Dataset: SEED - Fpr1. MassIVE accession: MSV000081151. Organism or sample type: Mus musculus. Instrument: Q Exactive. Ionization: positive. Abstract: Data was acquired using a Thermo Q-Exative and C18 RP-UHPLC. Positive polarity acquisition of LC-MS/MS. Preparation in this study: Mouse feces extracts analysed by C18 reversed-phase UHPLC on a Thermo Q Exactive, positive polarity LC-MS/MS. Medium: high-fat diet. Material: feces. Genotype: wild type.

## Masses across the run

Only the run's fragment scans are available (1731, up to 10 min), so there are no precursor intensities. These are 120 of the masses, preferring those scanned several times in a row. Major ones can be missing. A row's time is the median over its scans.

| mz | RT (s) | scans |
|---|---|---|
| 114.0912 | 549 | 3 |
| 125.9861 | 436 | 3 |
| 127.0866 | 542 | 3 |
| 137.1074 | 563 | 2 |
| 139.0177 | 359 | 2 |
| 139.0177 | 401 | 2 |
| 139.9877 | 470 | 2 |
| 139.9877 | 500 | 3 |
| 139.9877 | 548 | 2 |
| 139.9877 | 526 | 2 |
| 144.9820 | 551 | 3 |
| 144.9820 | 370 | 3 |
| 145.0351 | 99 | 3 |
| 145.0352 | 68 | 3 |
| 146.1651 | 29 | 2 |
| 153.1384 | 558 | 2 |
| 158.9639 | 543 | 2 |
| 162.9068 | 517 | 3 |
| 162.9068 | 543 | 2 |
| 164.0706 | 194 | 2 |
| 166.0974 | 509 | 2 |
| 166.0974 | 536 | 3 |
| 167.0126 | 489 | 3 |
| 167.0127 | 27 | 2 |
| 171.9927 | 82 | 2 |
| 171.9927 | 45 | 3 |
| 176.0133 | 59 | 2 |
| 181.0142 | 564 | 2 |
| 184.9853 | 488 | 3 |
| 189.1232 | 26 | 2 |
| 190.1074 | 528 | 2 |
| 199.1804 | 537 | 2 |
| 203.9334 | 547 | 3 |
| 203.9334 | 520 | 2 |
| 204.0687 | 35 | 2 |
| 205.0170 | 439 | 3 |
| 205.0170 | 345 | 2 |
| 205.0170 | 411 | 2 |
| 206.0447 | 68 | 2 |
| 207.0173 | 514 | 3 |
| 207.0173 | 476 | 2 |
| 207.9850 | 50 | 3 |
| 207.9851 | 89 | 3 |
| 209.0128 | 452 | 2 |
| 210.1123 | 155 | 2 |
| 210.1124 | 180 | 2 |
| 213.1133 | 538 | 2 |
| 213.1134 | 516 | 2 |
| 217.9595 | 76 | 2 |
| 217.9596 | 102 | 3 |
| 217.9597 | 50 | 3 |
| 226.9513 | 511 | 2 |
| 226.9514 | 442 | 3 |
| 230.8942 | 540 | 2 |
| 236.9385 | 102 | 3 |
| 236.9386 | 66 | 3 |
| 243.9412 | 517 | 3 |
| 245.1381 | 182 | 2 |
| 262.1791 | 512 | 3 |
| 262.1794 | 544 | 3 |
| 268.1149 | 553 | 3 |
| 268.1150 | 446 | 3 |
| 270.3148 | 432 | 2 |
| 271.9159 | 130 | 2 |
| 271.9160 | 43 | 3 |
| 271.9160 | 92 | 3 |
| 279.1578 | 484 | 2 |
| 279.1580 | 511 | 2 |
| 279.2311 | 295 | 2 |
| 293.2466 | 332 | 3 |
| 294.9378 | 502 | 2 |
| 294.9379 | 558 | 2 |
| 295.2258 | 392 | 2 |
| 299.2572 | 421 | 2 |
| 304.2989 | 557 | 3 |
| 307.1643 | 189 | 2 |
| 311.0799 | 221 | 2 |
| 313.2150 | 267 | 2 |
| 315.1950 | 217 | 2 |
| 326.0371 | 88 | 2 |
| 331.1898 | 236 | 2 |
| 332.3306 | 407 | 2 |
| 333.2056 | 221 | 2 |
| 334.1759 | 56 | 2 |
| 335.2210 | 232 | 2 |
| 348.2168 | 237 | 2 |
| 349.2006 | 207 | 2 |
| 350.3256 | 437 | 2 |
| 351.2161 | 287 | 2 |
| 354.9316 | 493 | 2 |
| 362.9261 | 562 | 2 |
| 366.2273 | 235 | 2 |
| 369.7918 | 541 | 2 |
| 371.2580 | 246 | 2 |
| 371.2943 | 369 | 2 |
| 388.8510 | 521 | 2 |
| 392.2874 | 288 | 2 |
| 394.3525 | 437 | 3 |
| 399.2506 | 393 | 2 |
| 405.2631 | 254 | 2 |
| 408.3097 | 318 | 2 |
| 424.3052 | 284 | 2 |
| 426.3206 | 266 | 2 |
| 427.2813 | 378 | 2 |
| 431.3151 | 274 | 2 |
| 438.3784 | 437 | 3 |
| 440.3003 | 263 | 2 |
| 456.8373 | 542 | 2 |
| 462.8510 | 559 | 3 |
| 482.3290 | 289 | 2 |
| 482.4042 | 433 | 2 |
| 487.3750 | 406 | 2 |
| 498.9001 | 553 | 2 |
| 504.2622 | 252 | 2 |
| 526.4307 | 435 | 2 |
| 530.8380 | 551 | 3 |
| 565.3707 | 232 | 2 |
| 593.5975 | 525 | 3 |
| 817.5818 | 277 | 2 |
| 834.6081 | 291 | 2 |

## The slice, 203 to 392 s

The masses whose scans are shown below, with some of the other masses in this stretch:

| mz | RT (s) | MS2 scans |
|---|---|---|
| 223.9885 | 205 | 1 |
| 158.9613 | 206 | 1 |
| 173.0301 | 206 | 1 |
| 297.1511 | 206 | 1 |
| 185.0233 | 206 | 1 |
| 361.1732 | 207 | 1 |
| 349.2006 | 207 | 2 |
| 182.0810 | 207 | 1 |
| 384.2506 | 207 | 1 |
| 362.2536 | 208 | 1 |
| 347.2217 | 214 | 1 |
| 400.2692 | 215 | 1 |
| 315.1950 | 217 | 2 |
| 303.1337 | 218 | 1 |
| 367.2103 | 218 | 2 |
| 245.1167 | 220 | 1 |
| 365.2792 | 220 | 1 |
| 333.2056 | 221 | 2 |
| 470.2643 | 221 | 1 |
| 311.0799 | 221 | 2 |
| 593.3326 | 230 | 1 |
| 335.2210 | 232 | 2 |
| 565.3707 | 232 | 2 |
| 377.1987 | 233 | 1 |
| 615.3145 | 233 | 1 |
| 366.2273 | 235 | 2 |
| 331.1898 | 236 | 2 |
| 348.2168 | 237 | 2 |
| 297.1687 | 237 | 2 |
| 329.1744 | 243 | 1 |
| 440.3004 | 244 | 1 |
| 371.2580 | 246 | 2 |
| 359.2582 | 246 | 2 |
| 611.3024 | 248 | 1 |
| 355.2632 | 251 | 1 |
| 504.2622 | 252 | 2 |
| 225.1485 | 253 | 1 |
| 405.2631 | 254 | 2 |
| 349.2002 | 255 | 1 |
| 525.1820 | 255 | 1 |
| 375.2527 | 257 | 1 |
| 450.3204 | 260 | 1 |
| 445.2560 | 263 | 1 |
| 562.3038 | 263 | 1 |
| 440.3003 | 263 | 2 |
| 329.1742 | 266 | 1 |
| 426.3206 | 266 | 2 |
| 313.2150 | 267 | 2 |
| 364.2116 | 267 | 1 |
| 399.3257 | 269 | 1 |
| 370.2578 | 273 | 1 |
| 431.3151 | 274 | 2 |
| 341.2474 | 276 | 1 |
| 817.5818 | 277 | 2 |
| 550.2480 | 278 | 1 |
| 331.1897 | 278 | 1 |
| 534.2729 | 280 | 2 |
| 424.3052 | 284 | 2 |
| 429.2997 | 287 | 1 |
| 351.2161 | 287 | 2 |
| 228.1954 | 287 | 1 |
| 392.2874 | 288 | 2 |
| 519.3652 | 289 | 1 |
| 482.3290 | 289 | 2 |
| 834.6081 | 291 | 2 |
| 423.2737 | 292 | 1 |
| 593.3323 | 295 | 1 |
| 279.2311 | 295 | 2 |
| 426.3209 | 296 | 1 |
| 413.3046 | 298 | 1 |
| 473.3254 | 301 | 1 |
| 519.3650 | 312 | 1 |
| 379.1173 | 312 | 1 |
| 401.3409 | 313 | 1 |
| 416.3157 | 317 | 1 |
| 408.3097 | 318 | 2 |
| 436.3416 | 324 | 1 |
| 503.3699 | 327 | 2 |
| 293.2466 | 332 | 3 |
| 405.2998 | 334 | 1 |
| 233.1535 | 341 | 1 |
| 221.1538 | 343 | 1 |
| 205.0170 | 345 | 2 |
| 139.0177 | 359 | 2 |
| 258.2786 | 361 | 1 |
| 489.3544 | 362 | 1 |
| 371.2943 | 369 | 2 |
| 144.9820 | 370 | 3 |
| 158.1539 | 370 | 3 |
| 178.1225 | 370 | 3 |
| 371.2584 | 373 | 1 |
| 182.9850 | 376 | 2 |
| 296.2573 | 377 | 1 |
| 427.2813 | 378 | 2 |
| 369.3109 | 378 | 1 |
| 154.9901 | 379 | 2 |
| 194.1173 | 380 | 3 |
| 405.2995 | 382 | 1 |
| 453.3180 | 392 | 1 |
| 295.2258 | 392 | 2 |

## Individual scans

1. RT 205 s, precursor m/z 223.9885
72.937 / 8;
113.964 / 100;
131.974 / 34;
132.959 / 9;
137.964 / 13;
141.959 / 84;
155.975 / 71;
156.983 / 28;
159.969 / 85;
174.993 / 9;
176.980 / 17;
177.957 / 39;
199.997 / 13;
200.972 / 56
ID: Reads as inorganic or metal-containing ion. Confidence 0.80.

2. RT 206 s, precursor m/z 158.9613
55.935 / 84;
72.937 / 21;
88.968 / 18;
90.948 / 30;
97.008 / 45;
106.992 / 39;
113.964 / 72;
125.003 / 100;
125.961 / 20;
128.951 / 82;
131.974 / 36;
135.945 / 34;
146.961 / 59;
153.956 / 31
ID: Reads as salt cluster ion. Confidence 0.80.

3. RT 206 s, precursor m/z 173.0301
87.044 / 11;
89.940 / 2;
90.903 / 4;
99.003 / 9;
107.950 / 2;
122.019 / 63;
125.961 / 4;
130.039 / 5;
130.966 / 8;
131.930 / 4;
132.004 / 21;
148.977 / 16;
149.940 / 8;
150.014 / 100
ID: Reads as inorganic or metal-containing ion. A better scan would help confirm this. Confidence 0.78.

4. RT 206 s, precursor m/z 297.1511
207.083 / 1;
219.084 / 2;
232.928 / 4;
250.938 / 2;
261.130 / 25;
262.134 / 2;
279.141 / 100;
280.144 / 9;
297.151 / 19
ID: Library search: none. Candidate ion formulas, none certain: C16H25O3S+ 0.81. Top candidate: [M+H]+ of C16H24O3S. If C16H25O3S+: fragment formulas: 279.141 C16H23O2S+, 261.130 C16H21OS+. Mass differences fit H2O to 279.141, 2 H2O to 261.130.

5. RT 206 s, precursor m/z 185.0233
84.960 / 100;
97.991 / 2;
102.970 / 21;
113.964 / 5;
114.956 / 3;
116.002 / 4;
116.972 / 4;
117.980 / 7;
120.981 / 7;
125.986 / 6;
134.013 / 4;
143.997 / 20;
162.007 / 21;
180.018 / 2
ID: Likely calcium adduct ion: CaC5H9N2O3+. Confidence 0.93.

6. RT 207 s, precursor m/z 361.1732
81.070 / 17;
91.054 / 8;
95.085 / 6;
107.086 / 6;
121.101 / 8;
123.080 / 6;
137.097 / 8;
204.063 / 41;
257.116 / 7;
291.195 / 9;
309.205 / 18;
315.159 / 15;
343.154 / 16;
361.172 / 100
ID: Ion formula probably C17H26N2NaO5+. Another ion of the same compound would help confirm this. Confidence 0.70.

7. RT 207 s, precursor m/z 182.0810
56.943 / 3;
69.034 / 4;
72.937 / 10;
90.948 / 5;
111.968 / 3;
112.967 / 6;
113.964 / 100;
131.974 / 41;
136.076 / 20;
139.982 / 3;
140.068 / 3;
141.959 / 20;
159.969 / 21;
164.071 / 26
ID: Fragment formulas: 164.071 C9H10NO2+, 136.076 C8H10NO+, 69.034 C4H5O+. Ion formula probably C9H12NO3+. Some main peaks are unassigned, so the spectrum may be mixed.

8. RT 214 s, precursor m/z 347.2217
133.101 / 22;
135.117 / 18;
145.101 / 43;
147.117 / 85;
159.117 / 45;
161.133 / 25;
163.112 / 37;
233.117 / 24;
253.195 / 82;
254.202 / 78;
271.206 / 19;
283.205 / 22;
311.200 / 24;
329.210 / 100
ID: Composition C21H31O4+; not identified further. Confidence 0.99. Class: Steroids and steroid derivatives.

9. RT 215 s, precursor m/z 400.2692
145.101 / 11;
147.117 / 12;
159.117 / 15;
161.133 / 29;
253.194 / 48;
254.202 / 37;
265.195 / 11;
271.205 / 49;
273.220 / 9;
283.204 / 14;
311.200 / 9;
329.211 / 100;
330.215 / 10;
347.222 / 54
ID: [M+NH4]+ of C21H34O6; a weak lead is CC12CCC(O)CC1CCC1C2C(O)CC2(C)C1CCC2(O)C(O)C(=O)O or something close to it. Confidence 0.52. Class: Steroids and steroid derivatives.
Candidates for C21H34O6 [M+NH4]+, with the chance of each: CC12CCC(O)CC1CCC1C2C(O)CC2(C)C1CCC2(O)C(O)C(=O)O 37%; not listed 63%

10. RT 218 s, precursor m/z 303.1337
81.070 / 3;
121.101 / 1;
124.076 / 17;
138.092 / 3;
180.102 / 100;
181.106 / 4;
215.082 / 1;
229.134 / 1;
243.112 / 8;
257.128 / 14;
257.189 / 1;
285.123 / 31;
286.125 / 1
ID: Composition C16H19N2O4+; not identified further. Confidence 0.99.

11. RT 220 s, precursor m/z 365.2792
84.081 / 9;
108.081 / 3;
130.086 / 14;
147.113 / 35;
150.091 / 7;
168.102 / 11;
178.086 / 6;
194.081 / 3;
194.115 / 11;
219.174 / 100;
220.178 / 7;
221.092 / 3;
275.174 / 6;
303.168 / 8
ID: Fragment formulas: 219.174 C15H23O+, 147.113 C6H15N2O2+. Likely formula C21H36N2O3 ([M+H]+, ion C21H37N2O3+). Confidence 0.93. Class: Carboxylic acids and derivatives.
Candidates for C21H36N2O3 [M+H]+, with the chance of each: CC(C)(C)c1cc(CNCCCCC(N)C(=O)O)cc(C(C)(C)C)c1O (in silico) 20%; not listed 80%

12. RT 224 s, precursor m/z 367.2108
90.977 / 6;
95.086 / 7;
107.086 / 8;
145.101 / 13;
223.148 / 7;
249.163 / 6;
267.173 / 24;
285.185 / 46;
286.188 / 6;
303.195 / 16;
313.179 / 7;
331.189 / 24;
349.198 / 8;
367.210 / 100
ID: Peaks explained: 331.189 C20H27O4+, 303.195 C19H27O3+, 285.185 C19H25O2+. Likely formula C20H30O6 ([M+H]+, ion C20H31O6+). Confidence 0.91.
Candidates for C20H30O6 [M+H]+, with the chance of each: CC1(C(=O)O)CCCC2(C)C1CCC13CC(CCC12O)C(O)(CO)C3=O 24%; CC12CC(O)C3(O)C4(C)CCCC(C)(C(=O)O)C4CC(O)C3(CC1=O)C2 11%; Zythiostromic acid C, C=CC1C(=C)CCC2C1(O)C(O)CC1(O)C2(C)CCC(O)C1(C)C(=O)O 4%; CC1C(=O)C23CC1CCC2(O)C1(C)CCCC(C)(C(=O)O)C1C(O)C3O 4%; Chaparrolide, CC1CC(O)C(O)C2(C)C1CC1OC(=O)CC3C(C)C(O)C(=O)C2C13C 4%; not listed 53%

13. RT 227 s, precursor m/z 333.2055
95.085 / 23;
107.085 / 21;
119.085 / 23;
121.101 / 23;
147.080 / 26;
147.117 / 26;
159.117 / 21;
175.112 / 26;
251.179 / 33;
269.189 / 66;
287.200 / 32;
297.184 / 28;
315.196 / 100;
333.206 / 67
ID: Level 3: related to the [M+H]+ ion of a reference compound, C=CC1(C)CC(O)C2(CCC3C(C)(C(=O)O)CCCC3(C)C2=O)C1, with -H2 (-2.0157 Da). Ion C20H29O4+, neutral C20H28O4. The link is tentative.

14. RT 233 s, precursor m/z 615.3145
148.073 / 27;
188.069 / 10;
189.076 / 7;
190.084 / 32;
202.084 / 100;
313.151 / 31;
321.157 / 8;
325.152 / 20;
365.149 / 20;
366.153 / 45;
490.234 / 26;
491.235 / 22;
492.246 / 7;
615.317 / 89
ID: Likely formula C33H44N4O6 ([M+Na]+, ion C33H44N4NaO6+). Confidence 0.95. Class: Tetrapyrroles and derivatives.
Candidates for C33H44N4O6 [M+Na]+, with the chance of each: Urobilinogen, CCC1=C(C)C(Cc2[nH]c(Cc3[nH]c(CC4NC(=O)C(C)=C4CC)c(C)c3CCC(=O)O)c(CCC(=O)O)c2C)NC1=O 60%; CCC1=C(C)C(Cc2[nH]c(Cc3[nH]c(CC4NC(=O)C(CC)=C4C)c(C)c3CCC(=O)O)c(CCC(=O)O)c2C)NC1=O 8%; not listed 32%

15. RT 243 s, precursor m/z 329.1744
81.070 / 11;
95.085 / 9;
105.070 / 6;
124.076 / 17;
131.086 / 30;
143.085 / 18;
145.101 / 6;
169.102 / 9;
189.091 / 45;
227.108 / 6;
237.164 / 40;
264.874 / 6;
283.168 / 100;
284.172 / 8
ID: Fragment formulas: 283.168 C19H23O2+, 237.164 C18H21+, 189.091 C12H13O2+. Composition C20H25O4+; not identified further. Confidence 1.00.

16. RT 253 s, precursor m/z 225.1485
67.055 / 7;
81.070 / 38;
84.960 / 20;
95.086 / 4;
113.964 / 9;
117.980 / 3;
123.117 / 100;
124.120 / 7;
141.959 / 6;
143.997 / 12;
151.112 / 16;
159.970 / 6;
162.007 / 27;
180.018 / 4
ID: Fragment formulas: 151.112 C10H15O+, 123.117 C9H15+, 81.070 C6H9+, 67.055 C5H7+. Composition C13H21O3+; not identified further. Confidence 0.99.

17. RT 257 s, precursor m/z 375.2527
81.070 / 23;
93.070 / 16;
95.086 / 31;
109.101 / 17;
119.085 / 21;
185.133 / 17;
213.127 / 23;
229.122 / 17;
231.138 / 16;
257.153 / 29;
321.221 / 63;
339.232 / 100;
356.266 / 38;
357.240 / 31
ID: Composition C23H35O4+; not identified further. Confidence 1.00. Class: Steroids and steroid derivatives.
Candidates, with the chance of each: CC(CC(=O)O)C1CCC2C3C(=O)CC4CC(O)CCC4(C)C3CC(O)C12C as [M+H-H2O]+ 40%; CC12CCC(O)CC1CCC1C2CC(O)C2(C)C(C3=CC(=O)OC3)CCC12 as [M+H]+ 7%; Digitoxigenin, CC12CCC(O)CC1CCC1C2CCC2(C)C(C3=CC(=O)OC3)CCC12O as [M+H]+ 4%; CC12CCC(O)CC1CC(=O)C1C2CC(O)C2(C)C(CCCC(=O)O)CCC12 as [M+H-H2O]+ 3%; not listed 46%

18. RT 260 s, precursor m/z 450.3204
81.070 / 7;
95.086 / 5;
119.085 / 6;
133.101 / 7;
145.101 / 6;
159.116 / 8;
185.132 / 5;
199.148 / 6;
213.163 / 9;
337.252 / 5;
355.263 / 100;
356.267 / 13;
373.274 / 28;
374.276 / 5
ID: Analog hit: a known compound | CC(CCC(=O)O)C1CCC2C3C(O)CC4CC(NCC(=O)O)CCC4(C)C3CC(O)C12C | [M+H]+ | delta -15.9949 | -O. That gives C26H43NO5 ([M+H]+). Probably one oxygen fewer (a deoxy form); the site is not known. The link is tentative.

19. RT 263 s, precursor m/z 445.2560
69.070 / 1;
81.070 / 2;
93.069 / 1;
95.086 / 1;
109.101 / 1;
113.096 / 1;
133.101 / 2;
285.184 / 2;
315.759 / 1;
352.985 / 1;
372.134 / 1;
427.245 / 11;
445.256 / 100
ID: Fragments: 427.245 C24H36NaO5+, 285.184 C19H25O2+, 133.101 C10H13+, 95.086 C7H11+, 93.069 C7H9+, 81.070 C6H9+. Likely formula C24H38O6 ([M+Na]+, ion C24H38NaO6+). Confidence 0.94.
Candidates for C24H38O6 [M+Na]+, with the chance of each: CC(CCC(=O)O)C1CCC2C3C(=O)C(O)C4CC(O)CCC4(C)C3CC(O)C12C 22%; CC(CCC(=O)O)C1CCC2C3C(O)CC4CC(O)CCC4(C)C3C(=O)C(O)C12C 18%; CCCCC(C)CC(O)C=CC1C(O)CC(=O)C1CC(=O)C1CCC(C(=O)O)CC1 15%; CC(CCC(=O)O)C1CCC2C(C(=O)O)C(C3(C)CCCCC3C(=O)O)CCC12C 4%; not listed 41%

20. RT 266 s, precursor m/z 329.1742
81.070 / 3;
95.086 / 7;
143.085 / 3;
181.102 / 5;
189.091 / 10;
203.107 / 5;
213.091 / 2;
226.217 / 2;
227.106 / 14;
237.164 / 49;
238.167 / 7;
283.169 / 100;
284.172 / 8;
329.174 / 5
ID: Assigned ions: 283.169 C19H23O2+, 237.164 C18H21+, 227.106 C15H15O2+, 203.107 C13H15O2+, 189.091 C12H13O2+, 95.086 C7H11+. Composition C20H25O4+; not identified further. Confidence 1.00.

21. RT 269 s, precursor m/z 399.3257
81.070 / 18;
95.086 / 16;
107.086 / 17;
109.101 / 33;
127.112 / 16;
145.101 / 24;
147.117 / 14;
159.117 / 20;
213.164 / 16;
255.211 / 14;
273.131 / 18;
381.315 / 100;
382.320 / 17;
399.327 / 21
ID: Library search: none. No confident formula. Mass differences fit H2O to 381.315. Low-mass fragments fit 159.117 C12H15+, 145.101 C11H13+, 109.101 C8H13+, 107.086 C8H11+, 81.070 C6H9+.

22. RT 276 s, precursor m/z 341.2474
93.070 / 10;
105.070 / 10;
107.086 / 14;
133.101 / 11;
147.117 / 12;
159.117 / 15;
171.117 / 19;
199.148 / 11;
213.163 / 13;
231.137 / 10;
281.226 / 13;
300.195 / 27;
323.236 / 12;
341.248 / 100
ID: Peaks explained: 171.117 C13H15+, 159.117 C12H15+. Composition C23H33O2+; not identified further. Confidence 1.00. Class: Steroids and steroid derivatives.

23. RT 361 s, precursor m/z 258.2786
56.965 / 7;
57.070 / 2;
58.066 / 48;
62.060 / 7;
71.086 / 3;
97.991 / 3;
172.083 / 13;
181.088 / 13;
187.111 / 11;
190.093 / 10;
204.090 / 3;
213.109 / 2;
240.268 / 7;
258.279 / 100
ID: Peaks explained: 240.268 C16H34N+, 71.086 C5H11+, 62.060 C2H8NO+, 58.066 C3H8N+. Ion formula probably C16H36NO+. Confidence 0.81.

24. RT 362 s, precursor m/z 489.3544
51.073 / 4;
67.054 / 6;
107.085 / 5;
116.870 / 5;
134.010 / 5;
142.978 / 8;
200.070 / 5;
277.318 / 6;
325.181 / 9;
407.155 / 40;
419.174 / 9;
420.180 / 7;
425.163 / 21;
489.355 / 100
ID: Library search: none. No confident formula. Low-mass fragments fit 107.085 C8H11+, 67.054 C5H7+.

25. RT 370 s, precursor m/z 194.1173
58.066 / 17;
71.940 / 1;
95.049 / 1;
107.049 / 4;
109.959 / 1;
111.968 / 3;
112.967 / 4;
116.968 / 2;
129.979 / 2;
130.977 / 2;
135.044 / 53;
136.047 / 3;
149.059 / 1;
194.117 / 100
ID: [M]+ of C11H16NO2; best candidate, uncertain: (4-carboxyphenyl)methyl-trimethylazanium, C[N+](C)(C)Cc1ccc(C(=O)O)cc1. Confidence 0.57.
Candidates for C11H16NO2 [M]+, with the chance of each: (4-carboxyphenyl)methyl-trimethylazanium, C[N+](C)(C)Cc1ccc(C(=O)O)cc1 57%; (3-carboxyphenyl)methyl-trimethylazanium, C[N+](C)(C)Cc1cccc(C(=O)O)c1 6%; not listed 37%

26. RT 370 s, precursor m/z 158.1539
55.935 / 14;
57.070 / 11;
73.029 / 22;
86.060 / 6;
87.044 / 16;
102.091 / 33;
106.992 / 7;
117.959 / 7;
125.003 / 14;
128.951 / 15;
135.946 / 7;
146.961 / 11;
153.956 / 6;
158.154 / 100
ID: Likely formula C9H19NO ([M+H]+, ion C9H20NO+).

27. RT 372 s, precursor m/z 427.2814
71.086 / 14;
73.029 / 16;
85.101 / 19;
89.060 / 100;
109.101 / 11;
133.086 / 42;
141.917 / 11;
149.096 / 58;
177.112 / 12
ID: Ion formula probably C25H40NaO4+. A better scan would help confirm this. Confidence 0.73.

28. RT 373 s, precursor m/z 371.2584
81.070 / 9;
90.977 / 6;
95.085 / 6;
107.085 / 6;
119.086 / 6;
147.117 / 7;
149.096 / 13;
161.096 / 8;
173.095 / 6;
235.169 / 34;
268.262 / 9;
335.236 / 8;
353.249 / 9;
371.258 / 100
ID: Likely formula C24H34O3 ([M+H]+, ion C24H35O3+). Confidence 0.74.
Candidates for C24H34O3 [M+H]+, with the chance of each: 3-oxochola-4,6-dien-24-oate, CC(CCC(=O)O)C1CCC2C3C=CC4=CC(=O)CCC4(C)C3CCC12C 38%; not listed 62%

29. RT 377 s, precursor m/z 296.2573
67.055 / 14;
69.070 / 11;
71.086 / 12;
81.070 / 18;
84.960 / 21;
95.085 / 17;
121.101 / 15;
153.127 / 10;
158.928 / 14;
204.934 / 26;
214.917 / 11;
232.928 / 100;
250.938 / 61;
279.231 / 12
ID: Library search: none. No confident formula. Mass differences fit NH3 to 279.231. Low-mass fragments fit 121.101 C9H13+, 95.085 C7H11+, 81.070 C6H9+, 71.086 C5H11+, 67.055 C5H7+.

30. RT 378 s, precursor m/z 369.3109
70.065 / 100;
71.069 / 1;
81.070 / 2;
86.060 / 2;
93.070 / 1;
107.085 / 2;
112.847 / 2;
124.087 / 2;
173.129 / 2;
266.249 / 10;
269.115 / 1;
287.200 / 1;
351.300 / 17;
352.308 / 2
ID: Assigned ions: 351.300 C21H39N2O2+, 70.065 C4H8N+. Composition C21H41N2O3+; not identified further. Confidence 1.00. Class: Carboxylic acids and derivatives.

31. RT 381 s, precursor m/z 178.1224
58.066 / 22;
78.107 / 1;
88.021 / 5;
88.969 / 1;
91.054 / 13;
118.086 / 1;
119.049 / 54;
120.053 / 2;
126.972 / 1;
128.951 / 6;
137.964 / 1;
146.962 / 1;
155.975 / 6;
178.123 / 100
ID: Composition C11H16NO+; not identified further. A better scan would help confirm this. Confidence 0.98.
Candidates for C11H16NO [M]+, with the chance of each: (2-formylphenyl)methyl-trimethylazanium, C[N+](C)(C)Cc1ccccc1C=O 25%; trimethyl(phenacyl)azanium, C[N+](C)(C)CC(=O)c1ccccc1 15%; (3-formylphenyl)methyl-trimethylazanium, C[N+](C)(C)Cc1cccc(C=O)c1 9%; (4-formylphenyl)methyl-trimethylazanium, C[N+](C)(C)Cc1ccc(C=O)cc1 6%; not listed 45%

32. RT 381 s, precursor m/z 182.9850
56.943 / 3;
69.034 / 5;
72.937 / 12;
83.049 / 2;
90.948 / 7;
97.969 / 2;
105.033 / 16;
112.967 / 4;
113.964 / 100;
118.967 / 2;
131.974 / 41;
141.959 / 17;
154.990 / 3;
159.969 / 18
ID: Reads as inorganic or metal-containing ion. Confidence 0.80.

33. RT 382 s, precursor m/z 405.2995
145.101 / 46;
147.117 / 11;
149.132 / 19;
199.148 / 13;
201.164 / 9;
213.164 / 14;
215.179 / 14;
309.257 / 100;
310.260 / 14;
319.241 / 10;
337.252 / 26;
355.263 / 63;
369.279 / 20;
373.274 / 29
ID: Neutral losses: CH4O (methanol) to 373.274. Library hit: methyl (3alpha)-3-hydroxy-12-oxocholan-24-oate; C25H40O4; [M+H]+; COC(=O)CCC(C)C1CCC2C3CCC4CC(O)CCC4(C)C3CC(=O)C12C. Class: Lipids and lipid-like molecules > Steroids and steroid derivatives.

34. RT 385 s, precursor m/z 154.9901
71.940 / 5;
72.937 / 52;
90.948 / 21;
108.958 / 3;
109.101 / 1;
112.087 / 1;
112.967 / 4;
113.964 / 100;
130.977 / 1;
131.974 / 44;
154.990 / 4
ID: Reads as inorganic or metal-containing ion. Confidence 0.80.

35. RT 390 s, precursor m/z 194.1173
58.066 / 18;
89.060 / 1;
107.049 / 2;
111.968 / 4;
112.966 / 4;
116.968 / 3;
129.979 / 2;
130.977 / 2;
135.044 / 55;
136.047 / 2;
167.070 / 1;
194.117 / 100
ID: [M]+ of C11H16NO2; best candidate, uncertain: (4-carboxyphenyl)methyl-trimethylazanium, C[N+](C)(C)Cc1ccc(C(=O)O)cc1. Confidence 0.58.
Candidates for C11H16NO2 [M]+, with the chance of each: (4-carboxyphenyl)methyl-trimethylazanium, C[N+](C)(C)Cc1ccc(C(=O)O)cc1 58%; (3-carboxyphenyl)methyl-trimethylazanium, C[N+](C)(C)Cc1cccc(C(=O)O)c1 6%; not listed 36%

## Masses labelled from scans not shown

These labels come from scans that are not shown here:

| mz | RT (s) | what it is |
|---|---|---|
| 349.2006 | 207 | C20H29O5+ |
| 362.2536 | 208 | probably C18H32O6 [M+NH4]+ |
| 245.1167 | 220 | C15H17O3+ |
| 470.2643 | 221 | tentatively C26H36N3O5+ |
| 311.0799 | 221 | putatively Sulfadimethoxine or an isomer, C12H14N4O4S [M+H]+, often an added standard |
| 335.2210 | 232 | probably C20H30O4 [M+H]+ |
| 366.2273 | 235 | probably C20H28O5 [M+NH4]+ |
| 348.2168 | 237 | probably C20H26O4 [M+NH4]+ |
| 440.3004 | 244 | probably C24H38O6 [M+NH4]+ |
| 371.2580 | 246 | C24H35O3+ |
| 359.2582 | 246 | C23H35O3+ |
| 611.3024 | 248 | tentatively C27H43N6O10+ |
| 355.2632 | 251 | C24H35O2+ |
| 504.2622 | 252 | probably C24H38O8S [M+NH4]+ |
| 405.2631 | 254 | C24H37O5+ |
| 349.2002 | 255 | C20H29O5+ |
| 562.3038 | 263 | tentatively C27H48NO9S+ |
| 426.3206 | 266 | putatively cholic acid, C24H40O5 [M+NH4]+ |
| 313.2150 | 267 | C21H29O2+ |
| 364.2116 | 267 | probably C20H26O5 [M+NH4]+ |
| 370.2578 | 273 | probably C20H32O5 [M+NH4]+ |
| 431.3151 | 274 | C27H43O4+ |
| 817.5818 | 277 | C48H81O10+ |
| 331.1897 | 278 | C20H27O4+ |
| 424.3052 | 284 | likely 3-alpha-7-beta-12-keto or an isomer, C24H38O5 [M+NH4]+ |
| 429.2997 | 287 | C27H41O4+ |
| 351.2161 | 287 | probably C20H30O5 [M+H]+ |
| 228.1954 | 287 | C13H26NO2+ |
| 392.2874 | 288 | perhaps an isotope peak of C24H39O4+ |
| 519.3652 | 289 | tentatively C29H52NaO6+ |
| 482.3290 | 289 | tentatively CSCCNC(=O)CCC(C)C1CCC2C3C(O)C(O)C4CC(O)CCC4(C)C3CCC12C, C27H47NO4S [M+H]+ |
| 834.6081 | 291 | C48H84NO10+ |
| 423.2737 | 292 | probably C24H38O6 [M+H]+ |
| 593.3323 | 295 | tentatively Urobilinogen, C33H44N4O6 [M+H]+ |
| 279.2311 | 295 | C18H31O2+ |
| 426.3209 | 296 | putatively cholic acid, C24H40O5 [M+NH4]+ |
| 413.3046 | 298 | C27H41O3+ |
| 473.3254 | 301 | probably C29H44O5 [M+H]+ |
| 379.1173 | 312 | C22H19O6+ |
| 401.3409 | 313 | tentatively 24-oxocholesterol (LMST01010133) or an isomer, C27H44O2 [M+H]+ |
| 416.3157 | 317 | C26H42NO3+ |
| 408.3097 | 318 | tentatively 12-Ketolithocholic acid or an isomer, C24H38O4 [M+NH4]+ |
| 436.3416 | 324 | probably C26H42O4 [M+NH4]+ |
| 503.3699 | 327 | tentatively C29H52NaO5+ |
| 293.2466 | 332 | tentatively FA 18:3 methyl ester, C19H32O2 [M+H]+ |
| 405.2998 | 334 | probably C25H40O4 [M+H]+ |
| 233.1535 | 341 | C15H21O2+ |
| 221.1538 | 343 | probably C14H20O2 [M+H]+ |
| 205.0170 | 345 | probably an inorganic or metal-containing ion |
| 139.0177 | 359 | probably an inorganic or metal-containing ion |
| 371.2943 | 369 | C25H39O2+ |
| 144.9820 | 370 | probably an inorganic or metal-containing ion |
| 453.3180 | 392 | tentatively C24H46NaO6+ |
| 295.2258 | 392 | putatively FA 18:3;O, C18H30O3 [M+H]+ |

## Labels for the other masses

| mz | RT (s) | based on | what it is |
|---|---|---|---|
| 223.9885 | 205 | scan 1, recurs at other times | probably an inorganic or metal-containing ion (perhaps background, or a peak's tail) |
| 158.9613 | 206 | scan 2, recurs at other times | probably a salt cluster ion (perhaps background, or a peak's tail) |
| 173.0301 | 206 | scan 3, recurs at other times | probably an inorganic or metal-containing ion (perhaps background, or a peak's tail) |
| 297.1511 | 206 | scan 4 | no label |
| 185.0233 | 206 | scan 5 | probably a calcium adduct ion |
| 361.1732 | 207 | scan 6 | tentatively C17H26N2NaO5+ |
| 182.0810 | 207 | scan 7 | tentatively C9H12NO3+ (the spectrum may be mixed) |
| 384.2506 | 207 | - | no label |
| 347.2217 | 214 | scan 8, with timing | probably [M+H-2H2O]+ of the molecule that gives 400.2692 (C21H34O6) |
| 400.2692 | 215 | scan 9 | tentatively CC12CCC(O)CC1CCC1C2C(O)CC2(C)C1CCC2(O)C(O)C(=O)O or an isomer, C21H34O6 [M+NH4]+ |
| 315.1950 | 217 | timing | probably [M+H-H2O]+ of the molecule that gives 333.2056 (C20H28O4) |
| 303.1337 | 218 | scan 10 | C16H19N2O4+ |
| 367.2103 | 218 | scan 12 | probably C20H30O6 [M+H]+ |
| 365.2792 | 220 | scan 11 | probably C21H36N2O3 [M+H]+ |
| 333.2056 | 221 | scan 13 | probably C20H28O4 [M+H]+ |
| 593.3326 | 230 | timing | probably [M+H]+ of the molecule that gives 615.3145 (C33H44N4O6) |
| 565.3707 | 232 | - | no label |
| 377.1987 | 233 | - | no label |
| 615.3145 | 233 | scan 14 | probably C33H44N4O6 [M+Na]+ |
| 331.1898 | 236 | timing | probably [M+H-H2O]+ of the molecule that gives 366.2273 (C20H28O5) |
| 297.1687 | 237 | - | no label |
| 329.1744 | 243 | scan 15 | C20H25O4+ |
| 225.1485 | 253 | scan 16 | C13H21O3+ |
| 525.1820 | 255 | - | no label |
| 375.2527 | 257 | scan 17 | C23H35O4+ |
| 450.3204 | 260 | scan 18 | probably C26H43NO5 [M+H]+ |
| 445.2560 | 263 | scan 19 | probably C24H38O6 [M+Na]+ |
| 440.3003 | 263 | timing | probably [M+NH4]+ of the molecule that gives 445.2560 (C24H38O6) |
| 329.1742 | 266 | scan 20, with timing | probably [M+H-H2O]+ of the molecule that gives 364.2116 (C20H26O5) |
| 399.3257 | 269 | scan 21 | no label |
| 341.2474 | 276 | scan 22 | C23H33O2+ |
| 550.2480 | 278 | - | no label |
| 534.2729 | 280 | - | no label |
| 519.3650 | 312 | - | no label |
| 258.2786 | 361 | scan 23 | tentatively C16H36NO+ |
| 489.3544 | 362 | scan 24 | no label |
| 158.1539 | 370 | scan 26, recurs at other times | probably C9H19NO [M+H]+ (perhaps background, or a peak's tail) |
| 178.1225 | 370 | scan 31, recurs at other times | probably C11H16NO+ (perhaps background, or a peak's tail) |
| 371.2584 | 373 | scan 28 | probably C24H34O3 [M+H]+ |
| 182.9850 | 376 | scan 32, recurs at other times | probably an inorganic or metal-containing ion (perhaps background, or a peak's tail) |
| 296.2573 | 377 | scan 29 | no label |
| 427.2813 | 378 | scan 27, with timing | probably [M+Na]+ of the molecule that gives 405.2995 (C25H40O4) |
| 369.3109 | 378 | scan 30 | C21H41N2O3+ |
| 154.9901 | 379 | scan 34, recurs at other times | probably an inorganic or metal-containing ion (perhaps background, or a peak's tail) |
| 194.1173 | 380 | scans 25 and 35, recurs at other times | tentatively (4-carboxyphenyl)methyl-trimethylazanium, C11H16NO2 [M]+, usually a lab contaminant (perhaps background, or a peak's tail) |
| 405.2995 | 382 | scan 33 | putatively methyl (3alpha)-3-hydroxy-12-oxocholan-24-oate, C25H40O4 [M+H]+ |

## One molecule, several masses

- At 215 s, 2 masses probably come from one molecule, tentatively CC12CCC(O)CC1CCC1C2C(O)CC2(C)C1CCC2(O)C(O)C(=O)O or an isomer (C21H34O6): 400.2692 [M+NH4]+ and 347.2217 [M+H-2H2O]+.
- At 221 s, 2 masses probably come from one molecule, C20H28O4: 333.2056 [M+H]+ and 315.1950 [M+H-H2O]+.
- At 233 s, 2 masses probably come from one molecule, C33H44N4O6: 615.3145 [M+Na]+ and 593.3326 [M+H]+.
- At 235 s, 2 masses probably come from one molecule, C20H28O5: 366.2273 [M+NH4]+ and 331.1898 [M+H-H2O]+.
- At 263 s, 2 masses probably come from one molecule, C24H38O6: 445.2560 [M+Na]+ and 440.3003 [M+NH4]+.
- At 267 s, 2 masses probably come from one molecule, C20H26O5: 364.2116 [M+NH4]+ and 329.1742 [M+H-H2O]+.
- At 382 s, 2 masses probably come from one molecule, putatively methyl (3alpha)-3-hydroxy-12-oxocholan-24-oate (C25H40O4): 405.2995 [M+H]+ and 427.2813 [M+Na]+.